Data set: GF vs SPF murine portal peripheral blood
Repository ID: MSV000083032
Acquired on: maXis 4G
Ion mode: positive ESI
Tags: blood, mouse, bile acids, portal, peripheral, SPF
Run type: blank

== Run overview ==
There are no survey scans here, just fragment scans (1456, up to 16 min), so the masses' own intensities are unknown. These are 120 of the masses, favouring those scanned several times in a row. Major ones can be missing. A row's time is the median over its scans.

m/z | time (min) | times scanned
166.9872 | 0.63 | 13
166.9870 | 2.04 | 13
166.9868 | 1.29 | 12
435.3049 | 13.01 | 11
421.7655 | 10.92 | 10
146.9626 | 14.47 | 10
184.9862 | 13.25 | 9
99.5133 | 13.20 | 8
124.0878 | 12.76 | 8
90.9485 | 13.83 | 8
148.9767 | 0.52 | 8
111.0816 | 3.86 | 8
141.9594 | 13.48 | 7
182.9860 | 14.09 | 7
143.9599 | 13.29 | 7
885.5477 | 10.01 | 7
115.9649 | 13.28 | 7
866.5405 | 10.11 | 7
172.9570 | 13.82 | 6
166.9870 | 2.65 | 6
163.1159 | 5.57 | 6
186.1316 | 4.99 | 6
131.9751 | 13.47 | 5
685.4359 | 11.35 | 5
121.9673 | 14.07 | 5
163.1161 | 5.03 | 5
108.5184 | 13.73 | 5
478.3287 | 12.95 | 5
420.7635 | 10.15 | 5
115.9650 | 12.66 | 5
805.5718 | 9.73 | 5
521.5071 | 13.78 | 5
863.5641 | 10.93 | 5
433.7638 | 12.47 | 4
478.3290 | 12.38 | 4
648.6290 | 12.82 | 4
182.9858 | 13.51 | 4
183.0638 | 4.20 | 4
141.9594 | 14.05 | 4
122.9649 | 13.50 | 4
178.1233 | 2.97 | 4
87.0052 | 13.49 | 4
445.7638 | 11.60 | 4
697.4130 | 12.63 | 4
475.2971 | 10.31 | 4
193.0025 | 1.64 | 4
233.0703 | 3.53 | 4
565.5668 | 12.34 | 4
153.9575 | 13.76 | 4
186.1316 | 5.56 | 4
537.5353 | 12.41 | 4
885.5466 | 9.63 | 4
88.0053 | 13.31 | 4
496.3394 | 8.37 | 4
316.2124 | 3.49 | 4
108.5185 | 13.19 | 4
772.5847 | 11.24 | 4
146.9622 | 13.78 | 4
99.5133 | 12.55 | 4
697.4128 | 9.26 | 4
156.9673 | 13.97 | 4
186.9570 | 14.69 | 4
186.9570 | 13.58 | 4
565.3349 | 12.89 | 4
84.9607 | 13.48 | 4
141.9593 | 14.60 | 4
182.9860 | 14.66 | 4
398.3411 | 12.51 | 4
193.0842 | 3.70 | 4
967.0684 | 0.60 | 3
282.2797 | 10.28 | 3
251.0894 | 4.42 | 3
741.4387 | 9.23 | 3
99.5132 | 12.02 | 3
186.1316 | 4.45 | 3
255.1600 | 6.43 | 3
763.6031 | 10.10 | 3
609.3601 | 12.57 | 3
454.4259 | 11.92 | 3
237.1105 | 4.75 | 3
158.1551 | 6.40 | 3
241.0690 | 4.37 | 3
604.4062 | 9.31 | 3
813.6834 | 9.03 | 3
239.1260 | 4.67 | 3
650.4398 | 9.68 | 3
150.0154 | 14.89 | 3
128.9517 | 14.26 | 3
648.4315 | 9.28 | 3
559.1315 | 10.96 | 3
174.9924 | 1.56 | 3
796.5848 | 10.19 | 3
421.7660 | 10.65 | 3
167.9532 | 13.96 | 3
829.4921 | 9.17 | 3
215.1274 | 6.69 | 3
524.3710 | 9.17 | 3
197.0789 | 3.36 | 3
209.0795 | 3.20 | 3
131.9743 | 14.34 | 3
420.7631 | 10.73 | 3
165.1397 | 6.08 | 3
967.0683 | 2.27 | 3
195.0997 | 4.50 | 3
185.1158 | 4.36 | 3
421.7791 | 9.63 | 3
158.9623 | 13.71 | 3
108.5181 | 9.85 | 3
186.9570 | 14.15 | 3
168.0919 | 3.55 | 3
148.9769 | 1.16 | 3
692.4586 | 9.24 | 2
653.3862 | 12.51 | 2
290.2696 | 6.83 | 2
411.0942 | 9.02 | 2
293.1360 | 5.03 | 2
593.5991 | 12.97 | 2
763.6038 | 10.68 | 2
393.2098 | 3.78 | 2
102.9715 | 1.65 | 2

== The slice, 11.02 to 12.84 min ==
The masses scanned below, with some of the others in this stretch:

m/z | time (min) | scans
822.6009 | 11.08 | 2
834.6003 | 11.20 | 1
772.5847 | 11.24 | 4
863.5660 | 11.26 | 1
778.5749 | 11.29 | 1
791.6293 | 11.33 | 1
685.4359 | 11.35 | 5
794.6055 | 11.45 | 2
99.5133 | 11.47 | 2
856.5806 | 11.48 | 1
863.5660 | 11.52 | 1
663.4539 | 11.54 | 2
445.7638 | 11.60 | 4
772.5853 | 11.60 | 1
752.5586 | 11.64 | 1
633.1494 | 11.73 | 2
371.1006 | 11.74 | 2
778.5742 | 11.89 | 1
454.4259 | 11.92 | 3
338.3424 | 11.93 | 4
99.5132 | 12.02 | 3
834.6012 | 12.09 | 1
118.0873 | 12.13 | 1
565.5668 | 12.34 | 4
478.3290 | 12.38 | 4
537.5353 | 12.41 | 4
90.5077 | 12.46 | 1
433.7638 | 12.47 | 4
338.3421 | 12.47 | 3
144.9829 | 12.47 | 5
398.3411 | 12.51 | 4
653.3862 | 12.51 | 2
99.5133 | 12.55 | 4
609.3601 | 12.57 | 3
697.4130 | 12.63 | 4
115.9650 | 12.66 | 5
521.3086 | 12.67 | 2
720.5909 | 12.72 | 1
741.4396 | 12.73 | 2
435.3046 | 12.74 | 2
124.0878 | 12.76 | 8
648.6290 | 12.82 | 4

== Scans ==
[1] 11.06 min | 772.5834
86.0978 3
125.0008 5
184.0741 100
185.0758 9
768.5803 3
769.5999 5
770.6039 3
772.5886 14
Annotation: Composition C43H83NO8P+; not identified further. Likely class: Glycerophospholipids.
Annotated peaks: 772.5886 = C43H83NO8P+ precursor | 184.0741 = C5H15NO4P+ | 125.0008 = C2H6O4P+

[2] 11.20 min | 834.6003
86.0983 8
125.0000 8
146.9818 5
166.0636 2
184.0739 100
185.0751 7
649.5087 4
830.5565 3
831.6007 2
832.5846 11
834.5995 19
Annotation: Lipid PC 40:6 (C48H84NO8P, [M+H]+); chains and positions are not fixed.
Annotated peaks: 834.5995 = C48H85NO8P+ precursor | 184.0739 = C5H15NO4P+ | 125.0000 = C2H6O4P+

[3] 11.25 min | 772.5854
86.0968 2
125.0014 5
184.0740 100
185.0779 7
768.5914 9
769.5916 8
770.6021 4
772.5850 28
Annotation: Composition C43H83NO8P+; not identified further.
Annotated peaks: 772.5850 = C43H83NO8P+ precursor | 184.0740 = C5H15NO4P+ | 125.0014 = C2H6O4P+

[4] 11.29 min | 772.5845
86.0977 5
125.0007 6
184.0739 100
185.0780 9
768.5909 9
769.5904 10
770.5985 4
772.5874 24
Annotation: Composition C43H83NO8P+; not identified further.
Annotated peaks: 772.5874 = C43H83NO8P+ precursor | 184.0739 = C5H15NO4P+ | 125.0007 = C2H6O4P+ | 86.0977 = C5H12N+

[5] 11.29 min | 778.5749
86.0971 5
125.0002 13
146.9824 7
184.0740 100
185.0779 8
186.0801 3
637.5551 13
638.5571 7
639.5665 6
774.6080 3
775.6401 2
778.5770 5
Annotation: Composition C45H81NO7P+; not identified further.
Annotated peaks: 778.5770 = C45H81NO7P+ precursor | 638.5571 = C42H72NO3+ (C3H9O4P lost) | 184.0740 = C5H15NO4P+ | 125.0002 = C2H6O4P+ | 86.0971 = C5H12N+

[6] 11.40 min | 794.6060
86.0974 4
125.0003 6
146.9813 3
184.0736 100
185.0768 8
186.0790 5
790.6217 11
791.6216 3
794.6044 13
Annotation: C46H85NO7P+; most likely C46H84NO7P as [M+H]+. No structure assigned.
Annotated peaks: 794.6044 = C46H85NO7P+ precursor | 184.0736 = C5H15NO4P+ | 125.0003 = C2H6O4P+

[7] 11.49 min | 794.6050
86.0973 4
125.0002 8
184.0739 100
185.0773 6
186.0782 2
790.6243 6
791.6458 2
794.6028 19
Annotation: [M+H]+ of PC O-38:5, C46H84NO7P (rule-based lipid annotation). Sum composition; the individual chains are not resolved.
Annotated peaks: 184.0739 = C5H15NO4P+ | 125.0002 = C2H6O4P+

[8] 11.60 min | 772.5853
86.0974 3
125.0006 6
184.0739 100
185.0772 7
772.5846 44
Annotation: Composition C43H83NO8P+; not identified further. Likely class: Glycerophospholipids.
Annotated peaks: 772.5846 = C43H83NO8P+ precursor | 184.0739 = C5H15NO4P+ | 125.0006 = C2H6O4P+

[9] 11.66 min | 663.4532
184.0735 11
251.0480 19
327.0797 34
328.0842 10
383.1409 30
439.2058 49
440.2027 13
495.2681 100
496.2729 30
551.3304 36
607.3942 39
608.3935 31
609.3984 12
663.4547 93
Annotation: Tentative: Tris(2,4-di-tert-butylphenyl)phosphate (C42H63O4P, [M+H]+), CC(C)(C)c1ccc(OP(=O)(Oc2ccc(C(C)(C)C)cc2C(C)(C)C)Oc2ccc(C(C)(C)C)cc2C(C)(C)C)c(C(C)(C)C)c1, or a close isomer.
Annotated peaks: 663.4547 = C42H64O4P+ precursor | 607.3942 = C38H56O4P+ (C4H8 lost) | 551.3304 = C34H48O4P+ (C8H16 lost) | 495.2681 = C30H40O4P+ (C12H24 lost) | 439.2058 = C26H32O4P+ | 383.1409 = C22H24O4P+ | 327.0797 = C18H16O4P+

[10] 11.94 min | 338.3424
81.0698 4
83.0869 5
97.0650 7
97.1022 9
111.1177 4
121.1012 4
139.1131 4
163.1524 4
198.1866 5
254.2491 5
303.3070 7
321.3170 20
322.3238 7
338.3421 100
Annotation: C22H44NO+; most likely C22H43NO as [M+H]+. No structure assigned.
Annotated peaks: 338.3421 = C22H44NO+ precursor | 321.3170 = C22H41O+ (NH3 lost) | 303.3070 = C22H39+ (H2O + NH3 lost) | 254.2491 = C16H32NO+ (C6H12 lost) | 198.1866 = C12H24NO+ (C10H20 lost) | 139.1131 = C9H15O+ (C13H29N lost) | 121.1012 = C9H13+ | 111.1177 = C8H15+ | 97.1022 = C7H13+ | 97.0650 = C6H9O+ | 83.0869 = C6H11+ | 81.0698 = C6H9+

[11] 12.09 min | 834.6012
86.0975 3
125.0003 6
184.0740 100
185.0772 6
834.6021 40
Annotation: phosphatidylcholine; PC 40:6; C48H84NO8P; [M+H]+. Sum composition; the individual chains are not resolved.
Annotated peaks: 834.6021 = C48H85NO8P+ precursor | 184.0740 = C5H15NO4P+ | 125.0003 = C2H6O4P+

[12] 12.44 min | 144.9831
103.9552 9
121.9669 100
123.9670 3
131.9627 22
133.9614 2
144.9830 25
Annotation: Reads as inorganic or metal-containing ion.

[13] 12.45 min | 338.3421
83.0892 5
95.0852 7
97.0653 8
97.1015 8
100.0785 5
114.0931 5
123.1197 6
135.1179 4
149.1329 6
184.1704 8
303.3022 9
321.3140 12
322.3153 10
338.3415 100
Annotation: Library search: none. No formula scored well.

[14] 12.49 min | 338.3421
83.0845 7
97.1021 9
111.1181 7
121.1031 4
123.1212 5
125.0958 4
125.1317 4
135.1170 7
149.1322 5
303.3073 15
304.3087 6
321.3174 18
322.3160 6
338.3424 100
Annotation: Likely the lipid FA 22:1 amide (C22H43NO, [M+H]+).

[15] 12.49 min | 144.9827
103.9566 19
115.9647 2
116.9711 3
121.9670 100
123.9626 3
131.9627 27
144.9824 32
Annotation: Reads as inorganic or metal-containing ion.

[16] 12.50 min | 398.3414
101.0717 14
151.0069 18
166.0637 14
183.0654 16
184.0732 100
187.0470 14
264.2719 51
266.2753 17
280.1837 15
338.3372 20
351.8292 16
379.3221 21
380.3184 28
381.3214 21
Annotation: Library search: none. No formula scored well.

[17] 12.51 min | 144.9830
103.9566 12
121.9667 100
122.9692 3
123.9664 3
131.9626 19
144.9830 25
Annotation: Probably not a sample metabolite as such: chromium adduct ion, CrC2H7NO3+. A better scan would help confirm this.

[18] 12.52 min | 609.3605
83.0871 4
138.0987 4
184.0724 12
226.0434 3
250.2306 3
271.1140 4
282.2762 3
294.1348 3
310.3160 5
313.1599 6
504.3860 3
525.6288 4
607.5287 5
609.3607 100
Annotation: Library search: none. No formula scored well.

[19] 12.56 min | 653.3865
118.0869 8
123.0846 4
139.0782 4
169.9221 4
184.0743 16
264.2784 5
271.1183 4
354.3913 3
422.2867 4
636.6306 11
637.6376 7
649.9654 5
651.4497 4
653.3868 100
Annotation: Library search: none. No formula scored well.

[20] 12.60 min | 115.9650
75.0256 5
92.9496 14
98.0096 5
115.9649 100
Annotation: Reads as inorganic or metal-containing ion. A better scan would help confirm this.

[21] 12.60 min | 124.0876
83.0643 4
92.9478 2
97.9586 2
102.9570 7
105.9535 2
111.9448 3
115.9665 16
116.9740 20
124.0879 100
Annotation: Tentative composition C6H10N3+.

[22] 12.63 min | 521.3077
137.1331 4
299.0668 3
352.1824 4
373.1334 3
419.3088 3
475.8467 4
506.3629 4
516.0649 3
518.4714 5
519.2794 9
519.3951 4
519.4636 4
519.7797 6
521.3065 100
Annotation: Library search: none. No formula scored well.

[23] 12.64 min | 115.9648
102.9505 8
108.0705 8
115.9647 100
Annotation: Reads as inorganic or metal-containing ion. A better scan would help confirm this.

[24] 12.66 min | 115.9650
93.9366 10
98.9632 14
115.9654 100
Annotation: Reads as inorganic or metal-containing ion. A better scan would help confirm this.

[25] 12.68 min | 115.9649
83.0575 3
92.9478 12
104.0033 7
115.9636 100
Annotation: Reads as inorganic or metal-containing ion. A better scan would help confirm this.

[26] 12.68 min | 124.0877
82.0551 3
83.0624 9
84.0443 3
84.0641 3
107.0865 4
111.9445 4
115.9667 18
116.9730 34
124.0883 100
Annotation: Tentative composition C6H10N3+.

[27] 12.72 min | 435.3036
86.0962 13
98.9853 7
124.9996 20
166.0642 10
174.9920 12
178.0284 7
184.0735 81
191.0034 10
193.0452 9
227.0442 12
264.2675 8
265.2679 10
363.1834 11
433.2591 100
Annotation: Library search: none. No formula scored well.

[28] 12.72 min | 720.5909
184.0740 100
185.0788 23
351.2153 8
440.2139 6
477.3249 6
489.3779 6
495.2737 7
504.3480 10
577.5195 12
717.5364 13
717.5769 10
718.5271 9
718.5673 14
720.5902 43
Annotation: Lipid: PC O-32:0 (C40H82NO7P, [M+H]+).
Annotated peaks: 720.5902 = C40H83NO7P+ precursor | 577.5195 = C37H69O4+ | 184.0740 = C5H15NO4P+

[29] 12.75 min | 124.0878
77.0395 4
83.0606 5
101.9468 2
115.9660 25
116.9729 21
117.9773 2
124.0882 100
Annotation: Tentative composition C6H10N3+.

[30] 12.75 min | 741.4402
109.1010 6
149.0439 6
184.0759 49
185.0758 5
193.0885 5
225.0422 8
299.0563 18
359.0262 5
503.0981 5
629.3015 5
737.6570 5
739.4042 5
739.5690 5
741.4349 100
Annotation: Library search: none. No formula scored well.

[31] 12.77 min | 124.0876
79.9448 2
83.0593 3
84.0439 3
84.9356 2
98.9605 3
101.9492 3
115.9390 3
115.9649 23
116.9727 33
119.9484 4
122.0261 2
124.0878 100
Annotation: Tentative composition C6H10N3+.

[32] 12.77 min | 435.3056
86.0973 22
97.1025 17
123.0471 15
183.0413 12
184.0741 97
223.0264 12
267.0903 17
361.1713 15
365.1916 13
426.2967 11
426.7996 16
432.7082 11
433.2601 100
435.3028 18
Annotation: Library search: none. No formula scored well.

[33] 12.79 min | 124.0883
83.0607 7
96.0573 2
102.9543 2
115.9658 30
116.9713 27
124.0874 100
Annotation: Tentative composition C6H10N3+.

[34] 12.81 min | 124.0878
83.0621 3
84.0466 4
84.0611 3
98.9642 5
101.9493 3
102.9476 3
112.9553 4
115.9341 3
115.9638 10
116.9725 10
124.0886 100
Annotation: Tentative composition C6H10N3+. A better scan would help confirm this.

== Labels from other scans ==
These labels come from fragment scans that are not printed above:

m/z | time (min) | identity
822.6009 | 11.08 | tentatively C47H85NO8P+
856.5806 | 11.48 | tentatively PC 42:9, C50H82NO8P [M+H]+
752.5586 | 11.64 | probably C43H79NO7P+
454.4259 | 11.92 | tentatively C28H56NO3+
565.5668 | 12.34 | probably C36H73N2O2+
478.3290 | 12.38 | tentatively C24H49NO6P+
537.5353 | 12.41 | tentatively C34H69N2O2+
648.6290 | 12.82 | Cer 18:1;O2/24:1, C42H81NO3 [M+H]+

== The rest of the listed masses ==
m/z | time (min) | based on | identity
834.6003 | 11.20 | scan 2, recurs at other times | PC 40:6, C48H84NO8P [M+H]+ (perhaps background, or a peak's tail)
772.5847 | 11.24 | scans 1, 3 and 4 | C43H83NO8P+
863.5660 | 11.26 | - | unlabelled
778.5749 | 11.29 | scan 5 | C45H81NO7P+
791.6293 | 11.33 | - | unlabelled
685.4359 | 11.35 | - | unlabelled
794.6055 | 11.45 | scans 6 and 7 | PC O-38:5, C46H84NO7P [M+H]+
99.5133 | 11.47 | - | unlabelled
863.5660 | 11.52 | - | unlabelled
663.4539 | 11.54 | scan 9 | tentatively Tris(2,4-di-tert-butylphenyl)phosphate or an isomer, C42H63O4P [M+H]+, usually a lab contaminant
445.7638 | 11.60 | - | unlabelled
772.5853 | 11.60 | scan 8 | C43H83NO8P+
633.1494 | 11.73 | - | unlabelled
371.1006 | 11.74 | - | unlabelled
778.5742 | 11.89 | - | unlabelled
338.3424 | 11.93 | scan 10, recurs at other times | probably C22H43NO [M+H]+ (perhaps background, or a peak's tail)
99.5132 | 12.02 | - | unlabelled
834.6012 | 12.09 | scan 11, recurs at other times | PC 40:6, C48H84NO8P [M+H]+ (perhaps background, or a peak's tail)
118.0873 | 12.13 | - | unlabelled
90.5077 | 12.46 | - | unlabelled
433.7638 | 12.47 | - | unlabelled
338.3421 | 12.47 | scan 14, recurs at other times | likely FA 22:1 amide, C22H43NO [M+H]+, usually a lab contaminant (perhaps background, or a peak's tail)
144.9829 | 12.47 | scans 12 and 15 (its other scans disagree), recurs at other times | probably an inorganic or metal-containing ion (perhaps background, or a peak's tail)
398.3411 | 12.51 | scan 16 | unlabelled
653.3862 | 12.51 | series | probably a PEG-type polymer or detergent, one of a series with steps of C2H4O
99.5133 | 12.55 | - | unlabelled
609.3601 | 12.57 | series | probably a PEG-type polymer or detergent, one of a series with steps of C2H4O
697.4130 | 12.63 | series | probably a PEG-type polymer or detergent, one of a series with steps of C2H4O
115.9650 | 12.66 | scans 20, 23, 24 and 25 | probably an inorganic or metal-containing ion
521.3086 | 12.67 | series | probably a PEG-type polymer or detergent, one of a series with steps of C2H4O
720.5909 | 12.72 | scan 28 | PC O-32:0, C40H82NO7P [M+H]+
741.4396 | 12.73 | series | probably a PEG-type polymer or detergent, one of a series with steps of C2H4O
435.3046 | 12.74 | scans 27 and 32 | unlabelled
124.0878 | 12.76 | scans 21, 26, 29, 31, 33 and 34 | tentatively C6H10N3+